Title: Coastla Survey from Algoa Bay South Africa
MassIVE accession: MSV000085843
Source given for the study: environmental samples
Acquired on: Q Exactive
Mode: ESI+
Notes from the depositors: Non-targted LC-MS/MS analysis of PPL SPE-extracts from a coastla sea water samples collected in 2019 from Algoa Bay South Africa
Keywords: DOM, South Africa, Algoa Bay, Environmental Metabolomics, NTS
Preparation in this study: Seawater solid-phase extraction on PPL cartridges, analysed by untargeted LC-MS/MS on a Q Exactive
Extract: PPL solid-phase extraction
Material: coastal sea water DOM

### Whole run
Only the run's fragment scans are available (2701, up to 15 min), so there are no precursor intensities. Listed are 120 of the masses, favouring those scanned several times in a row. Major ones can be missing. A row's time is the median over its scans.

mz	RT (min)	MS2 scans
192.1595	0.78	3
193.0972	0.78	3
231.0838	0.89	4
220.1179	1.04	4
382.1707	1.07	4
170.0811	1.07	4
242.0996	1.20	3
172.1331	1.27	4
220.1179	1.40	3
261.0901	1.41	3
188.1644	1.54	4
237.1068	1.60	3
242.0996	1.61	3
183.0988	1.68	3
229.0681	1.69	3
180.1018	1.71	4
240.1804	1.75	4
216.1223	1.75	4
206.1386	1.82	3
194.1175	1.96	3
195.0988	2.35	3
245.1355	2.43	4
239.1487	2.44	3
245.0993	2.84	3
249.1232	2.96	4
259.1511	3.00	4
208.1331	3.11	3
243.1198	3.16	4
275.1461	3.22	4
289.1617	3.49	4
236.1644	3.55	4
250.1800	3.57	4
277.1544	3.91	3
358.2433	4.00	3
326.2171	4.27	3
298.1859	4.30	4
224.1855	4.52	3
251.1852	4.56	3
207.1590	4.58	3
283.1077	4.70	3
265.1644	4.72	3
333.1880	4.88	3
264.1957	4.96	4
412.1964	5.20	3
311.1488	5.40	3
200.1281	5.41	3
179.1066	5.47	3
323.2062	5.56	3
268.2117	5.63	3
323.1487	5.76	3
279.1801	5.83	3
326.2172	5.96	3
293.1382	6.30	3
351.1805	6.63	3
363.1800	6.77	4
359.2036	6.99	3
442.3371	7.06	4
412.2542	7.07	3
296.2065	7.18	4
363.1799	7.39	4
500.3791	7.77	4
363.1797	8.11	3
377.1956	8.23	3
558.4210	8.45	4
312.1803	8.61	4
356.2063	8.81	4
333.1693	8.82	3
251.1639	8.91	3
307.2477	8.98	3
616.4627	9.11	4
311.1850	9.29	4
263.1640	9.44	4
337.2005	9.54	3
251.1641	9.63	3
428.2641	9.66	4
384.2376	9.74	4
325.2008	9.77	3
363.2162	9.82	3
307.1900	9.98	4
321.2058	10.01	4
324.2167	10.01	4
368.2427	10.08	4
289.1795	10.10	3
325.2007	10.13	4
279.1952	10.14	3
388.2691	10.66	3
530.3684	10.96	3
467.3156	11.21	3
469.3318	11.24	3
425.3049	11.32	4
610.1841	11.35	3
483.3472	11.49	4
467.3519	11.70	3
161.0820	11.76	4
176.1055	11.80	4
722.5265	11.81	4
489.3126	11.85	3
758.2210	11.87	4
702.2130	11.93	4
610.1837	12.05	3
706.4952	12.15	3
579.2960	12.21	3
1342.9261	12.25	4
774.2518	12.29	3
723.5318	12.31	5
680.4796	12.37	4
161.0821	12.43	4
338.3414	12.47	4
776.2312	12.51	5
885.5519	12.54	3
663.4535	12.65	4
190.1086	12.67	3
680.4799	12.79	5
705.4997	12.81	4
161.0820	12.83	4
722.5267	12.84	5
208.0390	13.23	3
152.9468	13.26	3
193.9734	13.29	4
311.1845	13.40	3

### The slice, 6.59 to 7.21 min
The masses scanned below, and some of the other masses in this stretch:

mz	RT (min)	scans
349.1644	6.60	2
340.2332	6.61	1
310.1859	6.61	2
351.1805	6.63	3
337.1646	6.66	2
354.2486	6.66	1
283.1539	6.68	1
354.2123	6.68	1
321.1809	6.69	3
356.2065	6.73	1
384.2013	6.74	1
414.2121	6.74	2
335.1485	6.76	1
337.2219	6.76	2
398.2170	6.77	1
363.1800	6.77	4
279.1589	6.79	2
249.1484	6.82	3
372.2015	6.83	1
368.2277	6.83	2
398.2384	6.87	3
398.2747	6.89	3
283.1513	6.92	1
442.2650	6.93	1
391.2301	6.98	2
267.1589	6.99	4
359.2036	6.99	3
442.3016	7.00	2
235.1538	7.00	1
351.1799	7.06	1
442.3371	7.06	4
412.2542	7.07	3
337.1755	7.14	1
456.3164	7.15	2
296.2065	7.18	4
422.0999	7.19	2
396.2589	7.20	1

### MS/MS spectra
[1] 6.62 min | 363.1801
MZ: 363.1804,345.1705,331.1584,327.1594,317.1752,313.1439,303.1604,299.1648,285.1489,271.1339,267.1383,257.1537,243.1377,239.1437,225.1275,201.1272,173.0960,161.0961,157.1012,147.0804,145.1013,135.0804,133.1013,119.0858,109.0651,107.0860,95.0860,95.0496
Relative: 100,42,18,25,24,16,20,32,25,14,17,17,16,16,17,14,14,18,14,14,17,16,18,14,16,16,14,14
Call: C20H27O6+; most likely C20H26O6 as [M+H]+. No structure assigned.
Fragment ions: 95.0496 = C6H7O+; 95.0860 = C7H11+; 107.0860 = C8H11+; 109.0651 = C7H9O+; 119.0858 = C9H11+; 135.0804 = C9H11O+; 145.1013 = C11H13+; 147.0804 = C10H11O+; 157.1012 = C12H13+; 161.0961 = C11H13O+; 173.0960 = C12H13O+; 201.1272 = C14H17O+; 225.1275 = C16H17O+; 239.1437 = C17H19O+; 243.1377 = C16H19O2+; 257.1537 = C17H21O2+; 267.1383 = C18H19O2+; 271.1339 = C17H19O3+ (loss of C3H8O3); 285.1489 = C18H21O3+ (loss of C2H6O3); 299.1648 = C19H23O3+ (loss of CH2O2 + H2O); 313.1439 = C19H21O4+; 317.1752 = C19H25O4+ (loss of CH2O2); 327.1594 = C20H23O4+ (loss of 2 H2O); 345.1705 = C20H25O5+ (loss of H2O); 363.1804 = C20H27O6+ (precursor)

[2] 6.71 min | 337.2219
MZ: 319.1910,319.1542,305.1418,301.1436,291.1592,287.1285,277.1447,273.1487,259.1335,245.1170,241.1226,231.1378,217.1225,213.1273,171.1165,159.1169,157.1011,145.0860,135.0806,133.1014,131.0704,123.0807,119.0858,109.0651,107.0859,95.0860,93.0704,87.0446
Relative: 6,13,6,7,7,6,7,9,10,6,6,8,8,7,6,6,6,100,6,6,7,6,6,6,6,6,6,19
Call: Composition C16H33O7+; not identified further. Another ion of the same compound would help confirm this.
Fragment ions: 87.0446 = C4H7O2+; 93.0704 = C7H9+; 95.0860 = C7H11+; 107.0859 = C8H11+; 109.0651 = C7H9O+; 119.0858 = C9H11+; 123.0807 = C8H11O+; 131.0704 = C6H11O3+; 135.0806 = C9H11O+; 145.0860 = C7H13O3+; 157.1011 = C12H13+; 159.1169 = C12H15+; 171.1165 = C13H15+

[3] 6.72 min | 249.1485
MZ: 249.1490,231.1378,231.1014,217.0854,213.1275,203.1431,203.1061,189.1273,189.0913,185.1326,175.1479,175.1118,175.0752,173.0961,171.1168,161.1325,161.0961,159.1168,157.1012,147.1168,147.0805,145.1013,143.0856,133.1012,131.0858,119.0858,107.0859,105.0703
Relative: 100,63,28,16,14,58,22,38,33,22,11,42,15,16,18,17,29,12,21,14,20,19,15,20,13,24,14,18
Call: Composition C15H21O3+; not identified further. Likely class: Prenol lipids.
Fragment ions: 105.0703 = C8H9+; 107.0859 = C8H11+; 119.0858 = C9H11+; 131.0858 = C10H11+; 143.0856 = C11H11+; 145.1013 = C11H13+; 147.0805 = C10H11O+; 147.1168 = C11H15+; 157.1012 = C12H13+ (loss of C3H8O3); 159.1168 = C12H15+ (loss of C3H6O3); 161.0961 = C11H13O+ (loss of C4H8O2); 161.1325 = C12H17+ (loss of C3H4O3); 171.1168 = C13H15+ (loss of C2H6O3); 173.0961 = C12H13O+ (loss of C3H8O2); 175.0752 = C11H11O2+ (loss of C4H10O); 175.1118 = C12H15O+ (loss of C3H6O2); 175.1479 = C13H19+ (loss of C2H2O3); 185.1326 = C14H17+ (loss of CH2O2 + H2O); 189.0913 = C12H13O2+ (loss of C3H8O); 189.1273 = C13H17O+ (loss of C2H4O2); 203.1061 = C13H15O2+ (loss of C2H6O); 203.1431 = C14H19O+ (loss of CH2O2); 213.1275 = C15H17O+ (loss of 2 H2O); 231.1378 = C15H19O2+ (loss of H2O); 249.1490 = C15H21O3+ (precursor)

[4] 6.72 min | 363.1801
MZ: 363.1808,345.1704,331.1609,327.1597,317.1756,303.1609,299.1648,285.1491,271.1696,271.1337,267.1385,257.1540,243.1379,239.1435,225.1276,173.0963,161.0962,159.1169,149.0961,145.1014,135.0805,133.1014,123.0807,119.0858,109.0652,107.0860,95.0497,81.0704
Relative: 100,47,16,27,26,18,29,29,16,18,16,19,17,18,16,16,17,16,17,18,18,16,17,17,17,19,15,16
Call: Composition C20H27O6+; not identified further. May be an in-source fragment.
Fragment ions: 81.0704 = C6H9+; 95.0497 = C6H7O+; 107.0860 = C8H11+; 109.0652 = C7H9O+; 119.0858 = C9H11+; 123.0807 = C8H11O+; 135.0805 = C9H11O+; 145.1014 = C11H13+; 149.0961 = C10H13O+; 159.1169 = C12H15+; 161.0962 = C11H13O+; 173.0963 = C12H13O+; 225.1276 = C16H17O+; 239.1435 = C17H19O+; 243.1379 = C16H19O2+; 257.1540 = C17H21O2+; 267.1385 = C18H19O2+; 271.1337 = C17H19O3+ (loss of C3H8O3); 271.1696 = C18H23O2+ (loss of C2H4O4); 285.1491 = C18H21O3+ (loss of C2H6O3); 299.1648 = C19H23O3+ (loss of CH2O2 + H2O); 317.1756 = C19H25O4+ (loss of CH2O2); 327.1597 = C20H23O4+ (loss of 2 H2O); 345.1704 = C20H25O5+ (loss of H2O); 363.1808 = C20H27O6+ (precursor)

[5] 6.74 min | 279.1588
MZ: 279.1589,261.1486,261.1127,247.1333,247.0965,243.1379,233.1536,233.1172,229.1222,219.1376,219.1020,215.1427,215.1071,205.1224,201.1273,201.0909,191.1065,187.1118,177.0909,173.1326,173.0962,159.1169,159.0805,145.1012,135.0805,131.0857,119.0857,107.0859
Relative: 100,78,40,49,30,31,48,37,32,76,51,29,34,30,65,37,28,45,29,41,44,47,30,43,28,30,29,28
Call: Composition C16H23O4+; not identified further.
Fragment ions: 107.0859 = C8H11+; 119.0857 = C9H11+; 131.0857 = C10H11+; 135.0805 = C9H11O+; 145.1012 = C11H13+; 159.0805 = C11H11O+; 159.1169 = C12H15+; 173.0962 = C12H13O+; 173.1326 = C13H17+; 177.0909 = C11H13O2+; 187.1118 = C13H15O+ (loss of C3H8O3); 191.1065 = C12H15O2+ (loss of C4H8O2); 201.0909 = C13H13O2+; 201.1273 = C14H17O+ (loss of C2H6O3); 205.1224 = C13H17O2+ (loss of C3H6O2); 215.1071 = C14H15O2+; 215.1427 = C15H19O+ (loss of CH2O2 + H2O); 219.1020 = C13H15O3+ (loss of C3H8O); 219.1376 = C14H19O2+ (loss of C2H4O2); 229.1222 = C15H17O2+; 233.1172 = C14H17O3+ (loss of C2H6O); 233.1536 = C15H21O2+ (loss of CH2O2); 243.1379 = C16H19O2+ (loss of 2 H2O); 247.1333 = C15H19O3+ (loss of CH4O); 261.1486 = C16H21O3+ (loss of H2O); 279.1589 = C16H23O4+ (precursor)

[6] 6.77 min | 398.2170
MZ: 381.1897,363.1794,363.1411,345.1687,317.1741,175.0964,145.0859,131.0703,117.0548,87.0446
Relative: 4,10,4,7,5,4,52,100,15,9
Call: C20H32NO7+; most likely C20H28O7 as [M+NH4]+. No structure assigned.
Fragment ions: 87.0446 = C4H7O2+; 117.0548 = C5H9O3+; 131.0703 = C6H11O3+; 145.0859 = C7H13O3+; 175.0964 = C8H15O4+; 317.1741 = C19H25O4+; 345.1687 = C20H25O5+ (loss of 2 H2O + NH3); 363.1794 = C20H27O6+ (loss of H2O + NH3)

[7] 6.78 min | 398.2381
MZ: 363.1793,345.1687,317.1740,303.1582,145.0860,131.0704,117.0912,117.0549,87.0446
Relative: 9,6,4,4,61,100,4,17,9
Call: C17H36NO9+; most likely C17H32O9 as [M+NH4]+. No structure assigned. Likely class: Carboxylic acids and derivatives.
Fragment ions: 87.0446 = C4H7O2+; 117.0549 = C5H9O3+; 117.0912 = C6H13O2+; 131.0704 = C6H11O3+; 145.0860 = C7H13O3+

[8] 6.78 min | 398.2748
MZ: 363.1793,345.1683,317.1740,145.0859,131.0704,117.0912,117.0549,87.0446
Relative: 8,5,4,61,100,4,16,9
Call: C18H40NO8+; most likely C18H36O8 as [M+NH4]+. No structure assigned.
Fragment ions: 87.0446 = C4H7O2+; 117.0549 = C5H9O3+; 117.0912 = C6H13O2+; 131.0704 = C6H11O3+; 145.0859 = C7H13O3+

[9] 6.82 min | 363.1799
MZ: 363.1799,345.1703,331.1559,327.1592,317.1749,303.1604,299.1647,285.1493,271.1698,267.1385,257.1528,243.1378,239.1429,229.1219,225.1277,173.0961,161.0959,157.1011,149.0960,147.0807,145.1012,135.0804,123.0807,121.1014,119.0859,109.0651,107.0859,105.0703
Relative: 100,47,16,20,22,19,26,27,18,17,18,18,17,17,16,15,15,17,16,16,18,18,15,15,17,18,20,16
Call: Composition C20H27O6+; not identified further. May be an in-source fragment.
Fragment ions: 105.0703 = C8H9+; 107.0859 = C8H11+; 109.0651 = C7H9O+; 119.0859 = C9H11+; 123.0807 = C8H11O+; 135.0804 = C9H11O+; 145.1012 = C11H13+; 147.0807 = C10H11O+; 149.0960 = C10H13O+; 157.1011 = C12H13+; 161.0959 = C11H13O+; 173.0961 = C12H13O+; 225.1277 = C16H17O+; 229.1219 = C15H17O2+; 239.1429 = C17H19O+; 243.1378 = C16H19O2+; 257.1528 = C17H21O2+; 267.1385 = C18H19O2+; 271.1698 = C18H23O2+ (loss of C2H4O4); 285.1493 = C18H21O3+ (loss of C2H6O3); 299.1647 = C19H23O3+ (loss of CH2O2 + H2O); 317.1749 = C19H25O4+ (loss of CH2O2); 327.1592 = C20H23O4+ (loss of 2 H2O); 345.1703 = C20H25O5+ (loss of H2O); 363.1799 = C20H27O6+ (precursor)

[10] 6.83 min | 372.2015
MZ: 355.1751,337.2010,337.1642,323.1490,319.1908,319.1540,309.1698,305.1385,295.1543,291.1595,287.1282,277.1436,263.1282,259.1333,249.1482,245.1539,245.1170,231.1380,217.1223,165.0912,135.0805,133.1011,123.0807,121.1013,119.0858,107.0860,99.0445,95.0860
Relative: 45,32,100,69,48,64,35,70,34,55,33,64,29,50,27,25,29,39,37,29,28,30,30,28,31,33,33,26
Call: C18H30NO7+; most likely C18H26O7 as [M+NH4]+. No structure assigned.
Fragment ions: 95.0860 = C7H11+; 99.0445 = C5H7O2+; 107.0860 = C8H11+; 119.0858 = C9H11+; 123.0807 = C8H11O+; 135.0805 = C9H11O+; 165.0912 = C10H13O2+; 231.1380 = C15H19O2+; 245.1170 = C15H17O3+; 245.1539 = C16H21O2+; 249.1482 = C15H21O3+; 259.1333 = C16H19O3+; 263.1282 = C15H19O4+; 277.1436 = C16H21O4+; 287.1282 = C17H19O4+; 291.1595 = C17H23O4+; 295.1543 = C16H23O5+ (loss of C2H7NO2); 305.1385 = C17H21O5+; 309.1698 = C17H25O5+ (loss of CH5NO2); 319.1540 = C18H23O5+ (loss of 2 H2O + NH3); 323.1490 = C17H23O6+; 337.1642 = C18H25O6+ (loss of H2O + NH3); 355.1751 = C18H27O7+ (loss of NH3)

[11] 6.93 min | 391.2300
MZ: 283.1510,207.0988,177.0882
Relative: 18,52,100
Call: [M+H]+, C15H30N6O6, COCN(COC)c1nc(N(COC)COC)nc(N(COC)COC)n1, Hexa(methoxymethyl)melamine [level 2]. Class: Organic nitrogen compounds / Organonitrogen compounds.
Fragment ions: 177.0882 = C7H9N6+; 207.0988 = C8H11N6O+

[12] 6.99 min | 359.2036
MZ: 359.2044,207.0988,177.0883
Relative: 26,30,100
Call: Composition C14H27N6O5+; not identified further. Likely class: Organonitrogen compounds.
Fragment ions: 177.0883 = C7H9N6+; 359.2044 = C14H27N6O5+ (precursor)

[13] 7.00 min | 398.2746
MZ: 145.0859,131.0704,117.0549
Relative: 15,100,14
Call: C18H40NO8+; most likely C18H36O8 as [M+NH4]+. No structure assigned.
Fragment ions: 117.0549 = C5H9O3+; 131.0704 = C6H11O3+; 145.0859 = C7H13O3+

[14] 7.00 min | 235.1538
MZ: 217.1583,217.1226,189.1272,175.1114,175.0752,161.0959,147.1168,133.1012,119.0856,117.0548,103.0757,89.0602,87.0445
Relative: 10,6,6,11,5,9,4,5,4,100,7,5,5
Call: C11H23O5+; most likely C11H22O5 as [M+H]+. No structure assigned.
Fragment ions: 87.0445 = C4H7O2+; 89.0602 = C4H9O2+; 103.0757 = C5H11O2+; 117.0548 = C5H9O3+; 119.0856 = C9H11+

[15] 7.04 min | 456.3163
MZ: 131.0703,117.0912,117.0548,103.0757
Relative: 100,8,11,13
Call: C21H46NO9+; most likely C21H42O9 as [M+NH4]+. No structure assigned.
Fragment ions: 103.0757 = C5H11O2+; 117.0548 = C5H9O3+; 117.0912 = C6H13O2+; 131.0703 = C6H11O3+

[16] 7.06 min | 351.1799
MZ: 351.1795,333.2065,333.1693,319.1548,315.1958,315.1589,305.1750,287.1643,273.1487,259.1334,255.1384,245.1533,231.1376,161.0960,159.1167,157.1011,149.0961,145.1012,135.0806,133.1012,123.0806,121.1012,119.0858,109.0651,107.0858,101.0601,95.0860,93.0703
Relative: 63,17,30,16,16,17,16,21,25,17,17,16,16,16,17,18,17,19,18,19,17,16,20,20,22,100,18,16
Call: C19H27O6+; most likely C19H26O6 as [M+H]+. No structure assigned.
Fragment ions: 93.0703 = C7H9+; 95.0860 = C7H11+; 101.0601 = C5H9O2+; 107.0858 = C8H11+; 109.0651 = C7H9O+; 119.0858 = C9H11+; 123.0806 = C8H11O+; 135.0806 = C9H11O+; 145.1012 = C11H13+; 149.0961 = C10H13O+; 157.1011 = C12H13+; 159.1167 = C12H15+; 161.0960 = C11H13O+; 231.1376 = C15H19O2+; 245.1533 = C16H21O2+; 255.1384 = C17H19O2+; 259.1334 = C16H19O3+ (loss of C3H8O3); 273.1487 = C17H21O3+ (loss of C2H6O3); 287.1643 = C18H23O3+ (loss of CH2O2 + H2O); 305.1750 = C18H25O4+ (loss of CH2O2); 315.1589 = C19H23O4+ (loss of 2 H2O); 319.1548 = C18H23O5+ (loss of CH4O); 333.1693 = C19H25O5+ (loss of H2O); 351.1795 = C19H27O6+ (precursor)

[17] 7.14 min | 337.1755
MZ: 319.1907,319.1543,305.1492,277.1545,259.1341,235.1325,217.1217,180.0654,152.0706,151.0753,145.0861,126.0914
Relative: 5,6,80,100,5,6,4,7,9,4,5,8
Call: C17H25N2O5+; most likely C17H24N2O5 as [M+H]+. No structure assigned.
Fragment ions: 126.0914 = C7H12NO+; 145.0861 = C7H13O3+; 151.0753 = C9H11O2+; 152.0706 = C8H10NO2+; 180.0654 = C9H10NO3+; 217.1217 = C14H17O2+; 235.1325 = C14H19O3+; 277.1545 = C15H21N2O3+ (loss of C2H4O2); 305.1492 = C16H21N2O4+ (loss of CH4O)

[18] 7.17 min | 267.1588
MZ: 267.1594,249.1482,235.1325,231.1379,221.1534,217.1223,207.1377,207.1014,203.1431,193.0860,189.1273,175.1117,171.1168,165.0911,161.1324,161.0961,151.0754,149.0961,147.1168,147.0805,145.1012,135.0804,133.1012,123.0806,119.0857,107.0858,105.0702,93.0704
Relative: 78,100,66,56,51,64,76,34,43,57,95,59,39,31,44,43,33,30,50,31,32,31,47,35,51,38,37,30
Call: Composition C15H23O4+; not identified further.
Fragment ions: 93.0704 = C7H9+; 105.0702 = C8H9+; 107.0858 = C8H11+; 119.0857 = C9H11+; 123.0806 = C8H11O+; 135.0804 = C9H11O+; 145.1012 = C11H13+; 147.0805 = C10H11O+; 147.1168 = C11H15+; 149.0961 = C10H13O+; 151.0754 = C9H11O2+; 161.0961 = C11H13O+; 161.1324 = C12H17+; 165.0911 = C10H13O2+; 171.1168 = C13H15+; 175.1117 = C12H15O+ (loss of C3H8O3); 189.1273 = C13H17O+ (loss of C2H6O3); 193.0860 = C11H13O3+ (loss of C4H10O); 203.1431 = C14H19O+ (loss of CH2O2 + H2O); 207.1014 = C12H15O3+ (loss of C3H8O); 207.1377 = C13H19O2+ (loss of C2H4O2); 217.1223 = C14H17O2+; 221.1534 = C14H21O2+ (loss of CH2O2); 231.1379 = C15H19O2+ (loss of 2 H2O); 235.1325 = C14H19O3+ (loss of CH4O); 249.1482 = C15H21O3+ (loss of H2O); 267.1594 = C15H23O4+ (precursor)

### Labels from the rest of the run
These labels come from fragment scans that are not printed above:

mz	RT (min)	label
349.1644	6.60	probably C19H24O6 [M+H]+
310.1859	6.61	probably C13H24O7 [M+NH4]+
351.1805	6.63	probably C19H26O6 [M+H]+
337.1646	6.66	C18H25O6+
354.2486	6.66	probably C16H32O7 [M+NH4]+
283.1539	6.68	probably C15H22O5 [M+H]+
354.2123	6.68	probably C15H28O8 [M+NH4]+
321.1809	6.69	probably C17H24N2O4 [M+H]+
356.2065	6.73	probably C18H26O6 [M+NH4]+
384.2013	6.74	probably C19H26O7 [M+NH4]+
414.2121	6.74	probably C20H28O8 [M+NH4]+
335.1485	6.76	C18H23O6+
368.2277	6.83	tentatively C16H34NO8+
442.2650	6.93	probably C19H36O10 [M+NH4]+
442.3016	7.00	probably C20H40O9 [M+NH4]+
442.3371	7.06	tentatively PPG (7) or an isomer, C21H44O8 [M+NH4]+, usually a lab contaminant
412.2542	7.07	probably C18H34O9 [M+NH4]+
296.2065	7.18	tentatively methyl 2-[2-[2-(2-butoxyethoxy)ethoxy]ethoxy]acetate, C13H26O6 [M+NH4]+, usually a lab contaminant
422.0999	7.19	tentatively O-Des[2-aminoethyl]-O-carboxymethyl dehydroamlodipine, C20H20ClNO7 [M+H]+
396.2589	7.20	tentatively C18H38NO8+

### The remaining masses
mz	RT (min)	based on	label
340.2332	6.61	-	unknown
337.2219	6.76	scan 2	probably C16H33O7+
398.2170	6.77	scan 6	probably C20H28O7 [M+NH4]+
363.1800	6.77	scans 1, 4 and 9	probably C20H26O6 [M+H]+
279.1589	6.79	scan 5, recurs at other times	C16H23O4+ (perhaps background, or a peak's tail)
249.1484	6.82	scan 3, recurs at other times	C15H21O3+ (perhaps background, or a peak's tail)
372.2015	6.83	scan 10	probably C18H26O7 [M+NH4]+
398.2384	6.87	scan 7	probably C17H32O9 [M+NH4]+
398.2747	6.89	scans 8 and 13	probably C18H36O8 [M+NH4]+
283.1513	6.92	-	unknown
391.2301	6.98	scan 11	putatively Hexa(methoxymethyl)melamine, C15H30N6O6 [M+H]+, usually a lab contaminant
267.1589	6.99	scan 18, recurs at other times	C15H23O4+ (perhaps background, or a peak's tail)
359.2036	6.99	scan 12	C14H27N6O5+
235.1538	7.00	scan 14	probably C11H22O5 [M+H]+
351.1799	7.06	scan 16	probably C19H26O6 [M+H]+
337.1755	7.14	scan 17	probably C17H24N2O5 [M+H]+
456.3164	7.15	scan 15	probably C21H42O9 [M+NH4]+